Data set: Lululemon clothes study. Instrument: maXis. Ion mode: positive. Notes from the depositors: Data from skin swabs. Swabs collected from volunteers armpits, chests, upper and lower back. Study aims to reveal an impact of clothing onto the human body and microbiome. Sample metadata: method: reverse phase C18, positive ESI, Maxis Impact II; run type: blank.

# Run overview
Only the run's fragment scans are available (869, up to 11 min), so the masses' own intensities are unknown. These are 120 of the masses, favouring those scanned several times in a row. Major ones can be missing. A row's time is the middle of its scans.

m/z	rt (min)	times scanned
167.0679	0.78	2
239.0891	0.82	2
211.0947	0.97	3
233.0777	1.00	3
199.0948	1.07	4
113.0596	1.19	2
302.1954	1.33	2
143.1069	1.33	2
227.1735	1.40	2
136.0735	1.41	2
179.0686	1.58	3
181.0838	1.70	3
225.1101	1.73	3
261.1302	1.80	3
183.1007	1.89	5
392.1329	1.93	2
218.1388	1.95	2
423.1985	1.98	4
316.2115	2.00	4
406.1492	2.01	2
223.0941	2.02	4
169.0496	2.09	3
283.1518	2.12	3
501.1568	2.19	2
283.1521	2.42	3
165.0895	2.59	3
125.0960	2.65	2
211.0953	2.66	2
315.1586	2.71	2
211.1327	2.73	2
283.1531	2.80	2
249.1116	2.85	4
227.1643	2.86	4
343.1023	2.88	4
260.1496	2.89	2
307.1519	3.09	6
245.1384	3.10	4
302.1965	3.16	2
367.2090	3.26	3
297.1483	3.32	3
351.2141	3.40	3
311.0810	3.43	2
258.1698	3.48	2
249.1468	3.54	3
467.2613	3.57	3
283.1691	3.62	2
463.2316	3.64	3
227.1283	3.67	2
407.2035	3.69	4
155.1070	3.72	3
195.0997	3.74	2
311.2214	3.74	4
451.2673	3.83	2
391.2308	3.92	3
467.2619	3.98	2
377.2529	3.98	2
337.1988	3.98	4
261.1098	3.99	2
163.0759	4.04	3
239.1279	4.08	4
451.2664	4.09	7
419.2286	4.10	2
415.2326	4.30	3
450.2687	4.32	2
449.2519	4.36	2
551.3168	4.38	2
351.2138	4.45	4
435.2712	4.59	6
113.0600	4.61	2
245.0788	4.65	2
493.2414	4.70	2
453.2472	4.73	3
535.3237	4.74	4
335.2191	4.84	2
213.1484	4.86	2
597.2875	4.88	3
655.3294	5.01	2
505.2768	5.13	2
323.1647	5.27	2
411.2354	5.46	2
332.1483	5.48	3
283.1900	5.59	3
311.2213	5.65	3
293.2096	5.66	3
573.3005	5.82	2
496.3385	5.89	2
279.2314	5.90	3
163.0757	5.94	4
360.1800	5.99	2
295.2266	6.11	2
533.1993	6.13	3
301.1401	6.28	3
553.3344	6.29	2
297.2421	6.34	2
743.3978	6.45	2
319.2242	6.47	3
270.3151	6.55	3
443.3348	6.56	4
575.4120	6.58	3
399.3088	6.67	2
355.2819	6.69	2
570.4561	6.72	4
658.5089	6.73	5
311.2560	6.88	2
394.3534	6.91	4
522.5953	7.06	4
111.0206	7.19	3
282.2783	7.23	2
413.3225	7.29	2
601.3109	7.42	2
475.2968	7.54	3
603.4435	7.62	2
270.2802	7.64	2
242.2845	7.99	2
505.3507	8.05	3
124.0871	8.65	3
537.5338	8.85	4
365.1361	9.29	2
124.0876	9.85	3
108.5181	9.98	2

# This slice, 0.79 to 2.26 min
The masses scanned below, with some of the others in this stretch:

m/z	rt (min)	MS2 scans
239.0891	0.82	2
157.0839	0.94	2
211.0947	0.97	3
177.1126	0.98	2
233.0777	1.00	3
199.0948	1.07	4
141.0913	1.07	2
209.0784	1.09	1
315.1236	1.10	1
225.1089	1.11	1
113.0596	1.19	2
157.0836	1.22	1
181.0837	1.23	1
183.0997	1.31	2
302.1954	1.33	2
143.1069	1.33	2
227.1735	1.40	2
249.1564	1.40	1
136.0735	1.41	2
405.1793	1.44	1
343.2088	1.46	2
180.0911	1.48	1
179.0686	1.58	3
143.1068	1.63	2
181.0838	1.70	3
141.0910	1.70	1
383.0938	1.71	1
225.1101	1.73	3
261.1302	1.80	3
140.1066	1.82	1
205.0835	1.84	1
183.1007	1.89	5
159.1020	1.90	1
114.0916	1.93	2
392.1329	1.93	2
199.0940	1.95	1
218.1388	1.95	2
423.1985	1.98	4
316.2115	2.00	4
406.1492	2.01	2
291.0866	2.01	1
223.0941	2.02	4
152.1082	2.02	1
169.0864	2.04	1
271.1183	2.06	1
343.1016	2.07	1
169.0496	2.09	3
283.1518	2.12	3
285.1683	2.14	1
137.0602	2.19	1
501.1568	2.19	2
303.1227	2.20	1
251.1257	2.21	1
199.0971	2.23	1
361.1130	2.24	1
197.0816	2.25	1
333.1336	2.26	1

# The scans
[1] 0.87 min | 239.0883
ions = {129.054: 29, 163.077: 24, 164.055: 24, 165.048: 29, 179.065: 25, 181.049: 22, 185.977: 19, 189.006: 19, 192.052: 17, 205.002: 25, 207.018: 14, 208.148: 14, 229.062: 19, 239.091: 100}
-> Best ion formula, uncertain: C10H16NaO5+. Another ion of the same compound would help confirm this. Much of the strong signal is not assigned to this ion.

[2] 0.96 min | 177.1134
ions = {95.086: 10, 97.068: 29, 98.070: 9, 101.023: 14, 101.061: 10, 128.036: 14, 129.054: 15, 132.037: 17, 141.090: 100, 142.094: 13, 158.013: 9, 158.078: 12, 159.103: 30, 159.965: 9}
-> Ion C8H17O4+, likely [M+H]+ of C8H16O4; structure open. A better scan would help confirm this. Estimated probability 0.85.
Peak assignments: 95.086 = C7H11+ | 101.061 = C5H9O2+ | 129.054 = C6H9O3+ | 141.090 = C8H13O2+ | 159.103 = C8H15O3+

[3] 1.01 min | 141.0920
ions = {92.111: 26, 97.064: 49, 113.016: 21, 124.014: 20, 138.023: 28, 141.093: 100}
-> The ion is C8H13O2+. A better scan would help confirm this.

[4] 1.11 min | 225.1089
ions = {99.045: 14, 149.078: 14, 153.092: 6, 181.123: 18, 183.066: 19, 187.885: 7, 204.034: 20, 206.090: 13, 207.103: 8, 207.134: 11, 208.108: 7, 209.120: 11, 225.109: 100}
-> Best ion formula, uncertain: C10H18NaO4+. This spectrum alone may not be enough to confirm it.

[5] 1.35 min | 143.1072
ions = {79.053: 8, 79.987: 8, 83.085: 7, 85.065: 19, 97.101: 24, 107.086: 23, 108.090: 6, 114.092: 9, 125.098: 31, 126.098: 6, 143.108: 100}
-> Ion C8H15O2+, likely [M+H]+ of C8H14O2; structure open. Estimated probability 0.93.
Peak assignments: 79.053 = C6H7+ | 83.085 = C6H11+ | 85.065 = C5H9O+ | 97.101 = C7H13+ | 107.086 = C8H11+ | 125.098 = C8H13O+ | 143.108 = precursor
Candidates for C8H14O2 [M+H]+, with the chance of each: CCCC1CCCC(=O)O1, p=23% | gamma-Octanolactone, CCCCC1CCC(=O)O1, p=12% | other, p=65%

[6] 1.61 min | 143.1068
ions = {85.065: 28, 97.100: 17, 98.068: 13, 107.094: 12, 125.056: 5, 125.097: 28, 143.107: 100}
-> The ion is C8H15O2+. Estimated probability 1.00.
Peak assignments: 85.065 = C5H9O+ | 97.100 = C7H13+ | 125.097 = C8H13O+ | 143.107 = precursor

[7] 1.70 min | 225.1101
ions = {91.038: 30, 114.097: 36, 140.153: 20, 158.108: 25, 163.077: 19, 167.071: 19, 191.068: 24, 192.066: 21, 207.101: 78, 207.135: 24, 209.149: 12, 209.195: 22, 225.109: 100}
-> Mass differences fit H2O to 207.101. Fragments with one fitting formula: 91.038 C3H7O3+. No confident formula. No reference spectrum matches.

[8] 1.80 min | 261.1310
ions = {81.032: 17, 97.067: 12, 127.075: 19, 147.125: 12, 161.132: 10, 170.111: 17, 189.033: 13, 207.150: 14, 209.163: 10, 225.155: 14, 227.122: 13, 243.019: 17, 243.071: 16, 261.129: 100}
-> Mass differences fit HCl to 225.155. Fragments with one fitting formula: 147.125 C5H15N4O+. No confident formula. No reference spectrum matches.

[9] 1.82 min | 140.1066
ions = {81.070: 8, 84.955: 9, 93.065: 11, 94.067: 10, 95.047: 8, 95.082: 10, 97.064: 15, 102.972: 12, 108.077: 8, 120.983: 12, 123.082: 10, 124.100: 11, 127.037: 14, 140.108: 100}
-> Best ion formula, uncertain: C8H14NO+.

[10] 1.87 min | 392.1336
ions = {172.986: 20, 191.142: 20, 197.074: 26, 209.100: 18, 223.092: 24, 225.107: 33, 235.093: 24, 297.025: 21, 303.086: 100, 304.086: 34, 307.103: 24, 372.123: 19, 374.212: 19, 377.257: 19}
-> No confident formula. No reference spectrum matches.

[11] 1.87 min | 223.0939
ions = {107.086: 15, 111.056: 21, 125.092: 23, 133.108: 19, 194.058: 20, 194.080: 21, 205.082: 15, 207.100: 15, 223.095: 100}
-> The ion is C10H16NaO4+. A better scan would help confirm this.

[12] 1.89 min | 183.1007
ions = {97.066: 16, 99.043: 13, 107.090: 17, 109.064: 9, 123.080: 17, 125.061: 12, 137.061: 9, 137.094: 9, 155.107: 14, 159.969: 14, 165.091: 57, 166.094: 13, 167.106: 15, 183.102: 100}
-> The ion is C10H15O3+. Estimated probability 0.97.
Peak assignments: 97.066 = C6H9O+ | 99.043 = C5H7O2+ | 109.064 = C7H9O+ | 123.080 = C8H11O+ | 125.061 = C7H9O2+ | 137.061 = C8H9O2+ | 137.094 = C9H13O+ | 155.107 = C9H15O2+ | 165.091 = C10H13O2+ | 183.102 = precursor
Candidates for C10H14O3 [M+H]+, with the chance of each: 3-(2,3-dioxobutyl)-2,2-dimethylcyclopropane-1-carbaldehyde, CC(=O)C(=O)CC1C(C=O)C1(C)C, p=6% | 5-(4-methyl-5-oxo-2H-furan-3-yl)pentanal, CC1=C(CCCCC=O)COC1=O, p=4% | other, p=90%

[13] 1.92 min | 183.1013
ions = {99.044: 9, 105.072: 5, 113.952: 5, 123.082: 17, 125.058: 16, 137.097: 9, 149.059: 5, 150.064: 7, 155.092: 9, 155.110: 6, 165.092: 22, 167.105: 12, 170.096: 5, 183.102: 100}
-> The ion is C10H15O3+.

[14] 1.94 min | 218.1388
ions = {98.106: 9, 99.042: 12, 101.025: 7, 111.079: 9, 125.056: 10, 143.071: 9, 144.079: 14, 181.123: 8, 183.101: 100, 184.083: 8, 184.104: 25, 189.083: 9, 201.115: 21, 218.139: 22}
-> The ion is C10H20NO4+. Estimated probability 0.92.
Peak assignments: 101.025 = C4H5O3+ | 111.079 = C7H11O+ | 143.071 = C7H11O3+ | 183.101 = C10H15O3+ | 218.139 = precursor

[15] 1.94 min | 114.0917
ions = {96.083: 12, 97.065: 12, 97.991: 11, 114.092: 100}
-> Ion C6H12NO+, likely [M+H]+ of C6H11NO; structure open. A better scan would help confirm this. Estimated probability 0.84.
Peak assignments: 96.083 = C6H10N+ | 97.065 = C6H9O+ | 114.092 = precursor
Candidates for C6H11NO [M+H]+, with the chance of each: 1-imino-4-methylpentan-3-one, CC(C)C(=O)CC=N, p=23% | CCC(O)=CC(C)=N, p=5% | other, p=72%

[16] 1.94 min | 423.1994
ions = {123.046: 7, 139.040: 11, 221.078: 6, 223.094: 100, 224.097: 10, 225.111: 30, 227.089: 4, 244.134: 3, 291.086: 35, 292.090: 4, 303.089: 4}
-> Best ion formula, uncertain: C20H32NaO8+. Estimated probability 0.86.
Peak assignments: 123.046 = C7H7O2+ | 139.040 = C7H7O3+ | 291.086 = C13H16NaO6+

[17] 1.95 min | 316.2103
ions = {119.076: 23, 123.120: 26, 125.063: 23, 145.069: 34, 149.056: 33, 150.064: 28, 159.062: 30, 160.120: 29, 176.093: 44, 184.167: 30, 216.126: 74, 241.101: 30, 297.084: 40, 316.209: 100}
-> Best ion formula, uncertain: C16H30NO5+. A better scan would help confirm this. Much of the strong signal is not assigned to this ion.

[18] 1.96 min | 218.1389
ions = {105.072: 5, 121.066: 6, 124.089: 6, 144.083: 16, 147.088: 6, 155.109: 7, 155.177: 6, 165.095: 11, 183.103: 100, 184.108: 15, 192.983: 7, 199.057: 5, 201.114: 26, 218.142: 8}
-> Ion C10H20NO4+, likely [M+NH4]+ of C10H16O4; structure open. Estimated probability 0.94.
Peak assignments: 105.072 = C8H9+ | 121.066 = C8H9O+ | 183.103 = C10H15O3+ | 201.114 = C10H17O4+
Candidates for C10H16O4 [M+NH4]+, with the chance of each: 6,9-dioxo-decanoic acid, CC(=O)CCC(=O)CCCCC(=O)O, p=23% | other, p=77%

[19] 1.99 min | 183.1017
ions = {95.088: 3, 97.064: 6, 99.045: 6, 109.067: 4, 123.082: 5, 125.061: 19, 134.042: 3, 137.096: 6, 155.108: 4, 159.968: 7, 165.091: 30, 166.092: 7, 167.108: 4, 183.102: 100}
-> Elutes with scan 18, and together they fit one molecule, C10H16O4, as [M+NH4]+ there and [M+H-H2O]+ here. So this ion is probably C10H15O3+.
Peak assignments: 97.064 = C6H9O+ | 99.045 = C5H7O2+ | 109.067 = C7H9O+ | 125.061 = C7H9O2+ | 137.096 = C9H13O+ | 155.108 = C9H15O2+ | 165.091 = C10H13O2+ | 183.102 = precursor

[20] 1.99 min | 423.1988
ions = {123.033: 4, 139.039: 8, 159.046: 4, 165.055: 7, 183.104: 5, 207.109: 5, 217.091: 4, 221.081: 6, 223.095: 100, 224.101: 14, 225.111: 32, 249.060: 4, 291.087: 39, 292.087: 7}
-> Elutes with scan 18, and together they fit one molecule, C10H16O4, as [M+NH4]+ there and [2M+Na]+ here. That would make the ion C20H32NaO8+.
Peak assignments: 139.039 = C7H7O3+ | 165.055 = C9H9O3+ | 183.104 = C10H15O3+ | 291.087 = C13H16NaO6+

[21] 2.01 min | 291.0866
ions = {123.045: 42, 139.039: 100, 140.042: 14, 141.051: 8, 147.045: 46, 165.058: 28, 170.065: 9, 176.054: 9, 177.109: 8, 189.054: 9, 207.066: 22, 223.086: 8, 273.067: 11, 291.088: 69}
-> The ion is C15H15O6+. Estimated probability 1.00.
Peak assignments: 123.045 = C7H7O2+ | 139.039 = C7H7O3+ | 147.045 = C9H7O2+ | 189.054 = C11H9O3+ | 207.066 = C11H11O4+ | 291.088 = precursor
Candidates for C15H14O6 [M+H]+, with the chance of each: epicatechin, Oc1cc(O)c2c(c1)OC(c1ccc(O)c(O)c1)C(O)C2, p=24% | 2-(2,3-dihydroxyphenyl)-3,4-dihydro-2H-chromene-3,5,7-triol, Oc1cc(O)c2c(c1)OC(c1cccc(O)c1O)C(O)C2, p=10% | Robinetinidol, Oc1ccc2c(c1)OC(c1cc(O)c(O)c(O)c1)C(O)C2, p=5% | other, p=61%

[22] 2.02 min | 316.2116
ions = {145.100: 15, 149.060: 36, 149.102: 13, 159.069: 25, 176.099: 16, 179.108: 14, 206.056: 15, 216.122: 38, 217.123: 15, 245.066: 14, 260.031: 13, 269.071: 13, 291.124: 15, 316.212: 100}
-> Best ion formula, uncertain: C16H30NO5+. A better scan would help confirm this.

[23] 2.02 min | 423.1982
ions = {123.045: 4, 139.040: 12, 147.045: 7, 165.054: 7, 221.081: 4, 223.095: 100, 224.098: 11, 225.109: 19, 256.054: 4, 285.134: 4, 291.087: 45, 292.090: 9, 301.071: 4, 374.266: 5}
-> Comes out with scan 18, and together they fit one molecule, C10H16O4, as [M+NH4]+ there and [2M+Na]+ here. That would make the ion C20H32NaO8+.
Peak assignments: 123.045 = C7H7O2+ | 139.040 = C7H7O3+ | 147.045 = C9H7O2+ | 225.109 = C10H18NaO4+ | 291.087 = C13H16NaO6+

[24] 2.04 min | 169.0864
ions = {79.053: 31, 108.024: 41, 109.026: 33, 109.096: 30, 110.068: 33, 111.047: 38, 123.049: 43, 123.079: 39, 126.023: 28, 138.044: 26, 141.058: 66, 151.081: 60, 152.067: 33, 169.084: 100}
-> The ion is C9H13O3+. A better scan would help confirm this.

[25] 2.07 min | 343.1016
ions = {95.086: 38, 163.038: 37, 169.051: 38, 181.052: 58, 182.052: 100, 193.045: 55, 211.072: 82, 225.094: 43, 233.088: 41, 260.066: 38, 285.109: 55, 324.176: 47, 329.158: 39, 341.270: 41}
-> Mass differences fit C6H10O5 to 181.052, C6H12O6 to 163.038. Tentative formulas, best first: C9H20N4O8P+, score 0.08. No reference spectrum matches.

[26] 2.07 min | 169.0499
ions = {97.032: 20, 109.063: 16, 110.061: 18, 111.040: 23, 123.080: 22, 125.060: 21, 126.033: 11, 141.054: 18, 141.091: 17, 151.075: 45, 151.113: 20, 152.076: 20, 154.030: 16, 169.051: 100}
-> The ion is C8H9O4+. A better scan would help confirm this. Much of the strong signal is not assigned to this ion.

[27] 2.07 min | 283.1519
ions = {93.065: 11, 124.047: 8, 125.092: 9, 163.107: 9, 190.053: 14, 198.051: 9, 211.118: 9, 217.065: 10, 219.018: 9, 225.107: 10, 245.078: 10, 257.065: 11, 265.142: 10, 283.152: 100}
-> Best ion formula, uncertain: C15H23O5+. A better scan would help confirm this.

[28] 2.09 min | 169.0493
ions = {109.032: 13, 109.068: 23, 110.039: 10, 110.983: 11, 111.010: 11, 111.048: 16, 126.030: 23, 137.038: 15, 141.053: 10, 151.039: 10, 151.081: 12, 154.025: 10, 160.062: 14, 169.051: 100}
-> Ion C8H9O4+, likely [M+H]+ of C8H8O4; structure open.

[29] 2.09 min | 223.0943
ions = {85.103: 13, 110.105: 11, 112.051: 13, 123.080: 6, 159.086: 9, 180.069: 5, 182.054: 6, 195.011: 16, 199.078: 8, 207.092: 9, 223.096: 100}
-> Comes out with scan 18, and together they fit one molecule, C10H16O4, as [M+NH4]+ there and [M+Na]+ here. So this ion is probably C10H16NaO4+.

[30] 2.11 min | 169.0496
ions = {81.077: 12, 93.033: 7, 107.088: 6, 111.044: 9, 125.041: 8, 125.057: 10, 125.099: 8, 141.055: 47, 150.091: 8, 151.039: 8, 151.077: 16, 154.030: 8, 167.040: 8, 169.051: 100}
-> Ion C8H9O4+, likely [M+H]+ of C8H8O4; structure open.

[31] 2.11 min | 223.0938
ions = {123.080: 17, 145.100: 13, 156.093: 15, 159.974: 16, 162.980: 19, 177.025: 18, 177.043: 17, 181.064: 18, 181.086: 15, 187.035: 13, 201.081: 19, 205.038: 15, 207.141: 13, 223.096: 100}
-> Elutes with scan 18, and together they fit one molecule, C10H16O4, as [M+NH4]+ there and [M+Na]+ here. So this ion is probably C10H16NaO4+.

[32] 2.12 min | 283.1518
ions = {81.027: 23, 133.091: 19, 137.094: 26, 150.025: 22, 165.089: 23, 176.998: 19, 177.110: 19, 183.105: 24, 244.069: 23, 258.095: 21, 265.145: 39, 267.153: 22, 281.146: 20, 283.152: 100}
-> Best ion formula, uncertain: C15H23O5+. A better scan would help confirm this. Much of the strong signal is not assigned to this ion.

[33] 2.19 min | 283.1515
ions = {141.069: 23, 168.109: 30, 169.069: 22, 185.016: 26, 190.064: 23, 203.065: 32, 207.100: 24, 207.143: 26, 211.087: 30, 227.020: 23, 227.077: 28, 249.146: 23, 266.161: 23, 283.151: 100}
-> Best ion formula, uncertain: C15H23O5+. A better scan would help confirm this. Much of the strong signal is not assigned to this ion.

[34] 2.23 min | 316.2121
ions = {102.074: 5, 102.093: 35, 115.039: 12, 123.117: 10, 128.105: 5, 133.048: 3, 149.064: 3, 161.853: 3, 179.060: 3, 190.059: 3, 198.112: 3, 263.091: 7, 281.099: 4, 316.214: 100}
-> Ion C16H30NO5+, likely [M+H]+ of C16H29NO5; structure open. A better scan would help confirm this. Estimated probability 0.85.
Peak assignments: 102.093 = C5H12NO+ | 115.039 = C5H7O3+ | 123.117 = C9H15+ | 128.105 = C7H14NO+ | 133.048 = C5H9O4+ | 198.112 = C10H16NO3+ | 316.214 = precursor
Candidates for C16H29NO5 [M+H]+, with the chance of each: COC(=O)CCC(=O)OCCN1C(C)(C)CC(O)CC1(C)C, p=9% | CC1(C)CC(OC(=O)CCCC(=O)O)CC(C)(C)N1CCO (in silico), p=3% | other, p=88%

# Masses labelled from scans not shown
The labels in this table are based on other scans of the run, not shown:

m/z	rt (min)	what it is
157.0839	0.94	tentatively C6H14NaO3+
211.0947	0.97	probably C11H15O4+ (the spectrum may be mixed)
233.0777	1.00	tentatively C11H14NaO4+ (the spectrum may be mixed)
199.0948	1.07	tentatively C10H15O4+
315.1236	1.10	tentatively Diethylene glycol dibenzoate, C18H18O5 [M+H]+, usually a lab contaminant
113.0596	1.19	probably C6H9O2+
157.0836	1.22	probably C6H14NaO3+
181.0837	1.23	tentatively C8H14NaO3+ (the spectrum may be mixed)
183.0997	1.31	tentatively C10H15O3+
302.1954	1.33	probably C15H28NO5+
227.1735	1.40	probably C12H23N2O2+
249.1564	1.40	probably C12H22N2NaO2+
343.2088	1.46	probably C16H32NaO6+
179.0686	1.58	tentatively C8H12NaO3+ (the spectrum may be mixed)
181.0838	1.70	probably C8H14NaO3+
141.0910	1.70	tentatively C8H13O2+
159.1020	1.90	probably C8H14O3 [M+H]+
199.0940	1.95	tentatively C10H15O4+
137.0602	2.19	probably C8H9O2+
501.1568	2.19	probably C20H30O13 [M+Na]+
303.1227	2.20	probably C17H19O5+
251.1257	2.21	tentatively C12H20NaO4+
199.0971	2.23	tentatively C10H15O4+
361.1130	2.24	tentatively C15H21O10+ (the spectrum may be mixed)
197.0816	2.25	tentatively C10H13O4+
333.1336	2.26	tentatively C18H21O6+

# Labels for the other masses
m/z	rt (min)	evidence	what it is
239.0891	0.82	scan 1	tentatively C10H16NaO5+ (the spectrum may be mixed)
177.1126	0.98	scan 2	probably C8H16O4 [M+H]+
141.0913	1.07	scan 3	probably C8H13O2+
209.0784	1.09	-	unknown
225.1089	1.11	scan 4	tentatively C10H18NaO4+
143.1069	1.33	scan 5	probably C8H14O2 [M+H]+
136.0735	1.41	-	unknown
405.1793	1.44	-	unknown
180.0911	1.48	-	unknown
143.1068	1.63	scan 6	C8H15O2+
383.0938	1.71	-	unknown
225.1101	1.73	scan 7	unknown
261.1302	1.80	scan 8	unknown
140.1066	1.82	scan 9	tentatively C8H14NO+
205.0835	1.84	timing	probably [M+Na]+ of the molecule that gives 183.1007 (C10H14O3)
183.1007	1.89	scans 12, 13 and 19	probably C10H14O3 [M+H]+
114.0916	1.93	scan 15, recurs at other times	probably C6H11NO [M+H]+ (perhaps background, or a peak's tail)
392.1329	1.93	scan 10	unknown
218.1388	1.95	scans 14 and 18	probably C10H16O4 [M+NH4]+
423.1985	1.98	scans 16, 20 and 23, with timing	probably [2M+Na]+ of the molecule that gives 218.1388 (C10H16O4)
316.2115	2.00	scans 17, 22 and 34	probably C16H29NO5 [M+H]+
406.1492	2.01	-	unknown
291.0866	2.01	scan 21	C15H15O6+
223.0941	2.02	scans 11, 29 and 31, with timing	probably [M+Na]+ of the molecule that gives 218.1388 (C10H16O4)
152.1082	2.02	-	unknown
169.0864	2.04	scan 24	probably C9H13O3+
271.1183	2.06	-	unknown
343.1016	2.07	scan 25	unknown
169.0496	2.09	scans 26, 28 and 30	probably C8H8O4 [M+H]+
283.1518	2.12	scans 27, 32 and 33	tentatively C15H23O5+
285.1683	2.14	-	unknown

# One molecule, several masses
- At 1.89 min, 2 masses probably come from one molecule, C10H14O3: 183.1007 [M+H]+ and 205.0835 [M+Na]+.
- At 1.95 min, 3 masses probably come from one molecule, C10H16O4: 218.1388 [M+NH4]+, 223.0941 [M+Na]+ and 423.1985 [2M+Na]+.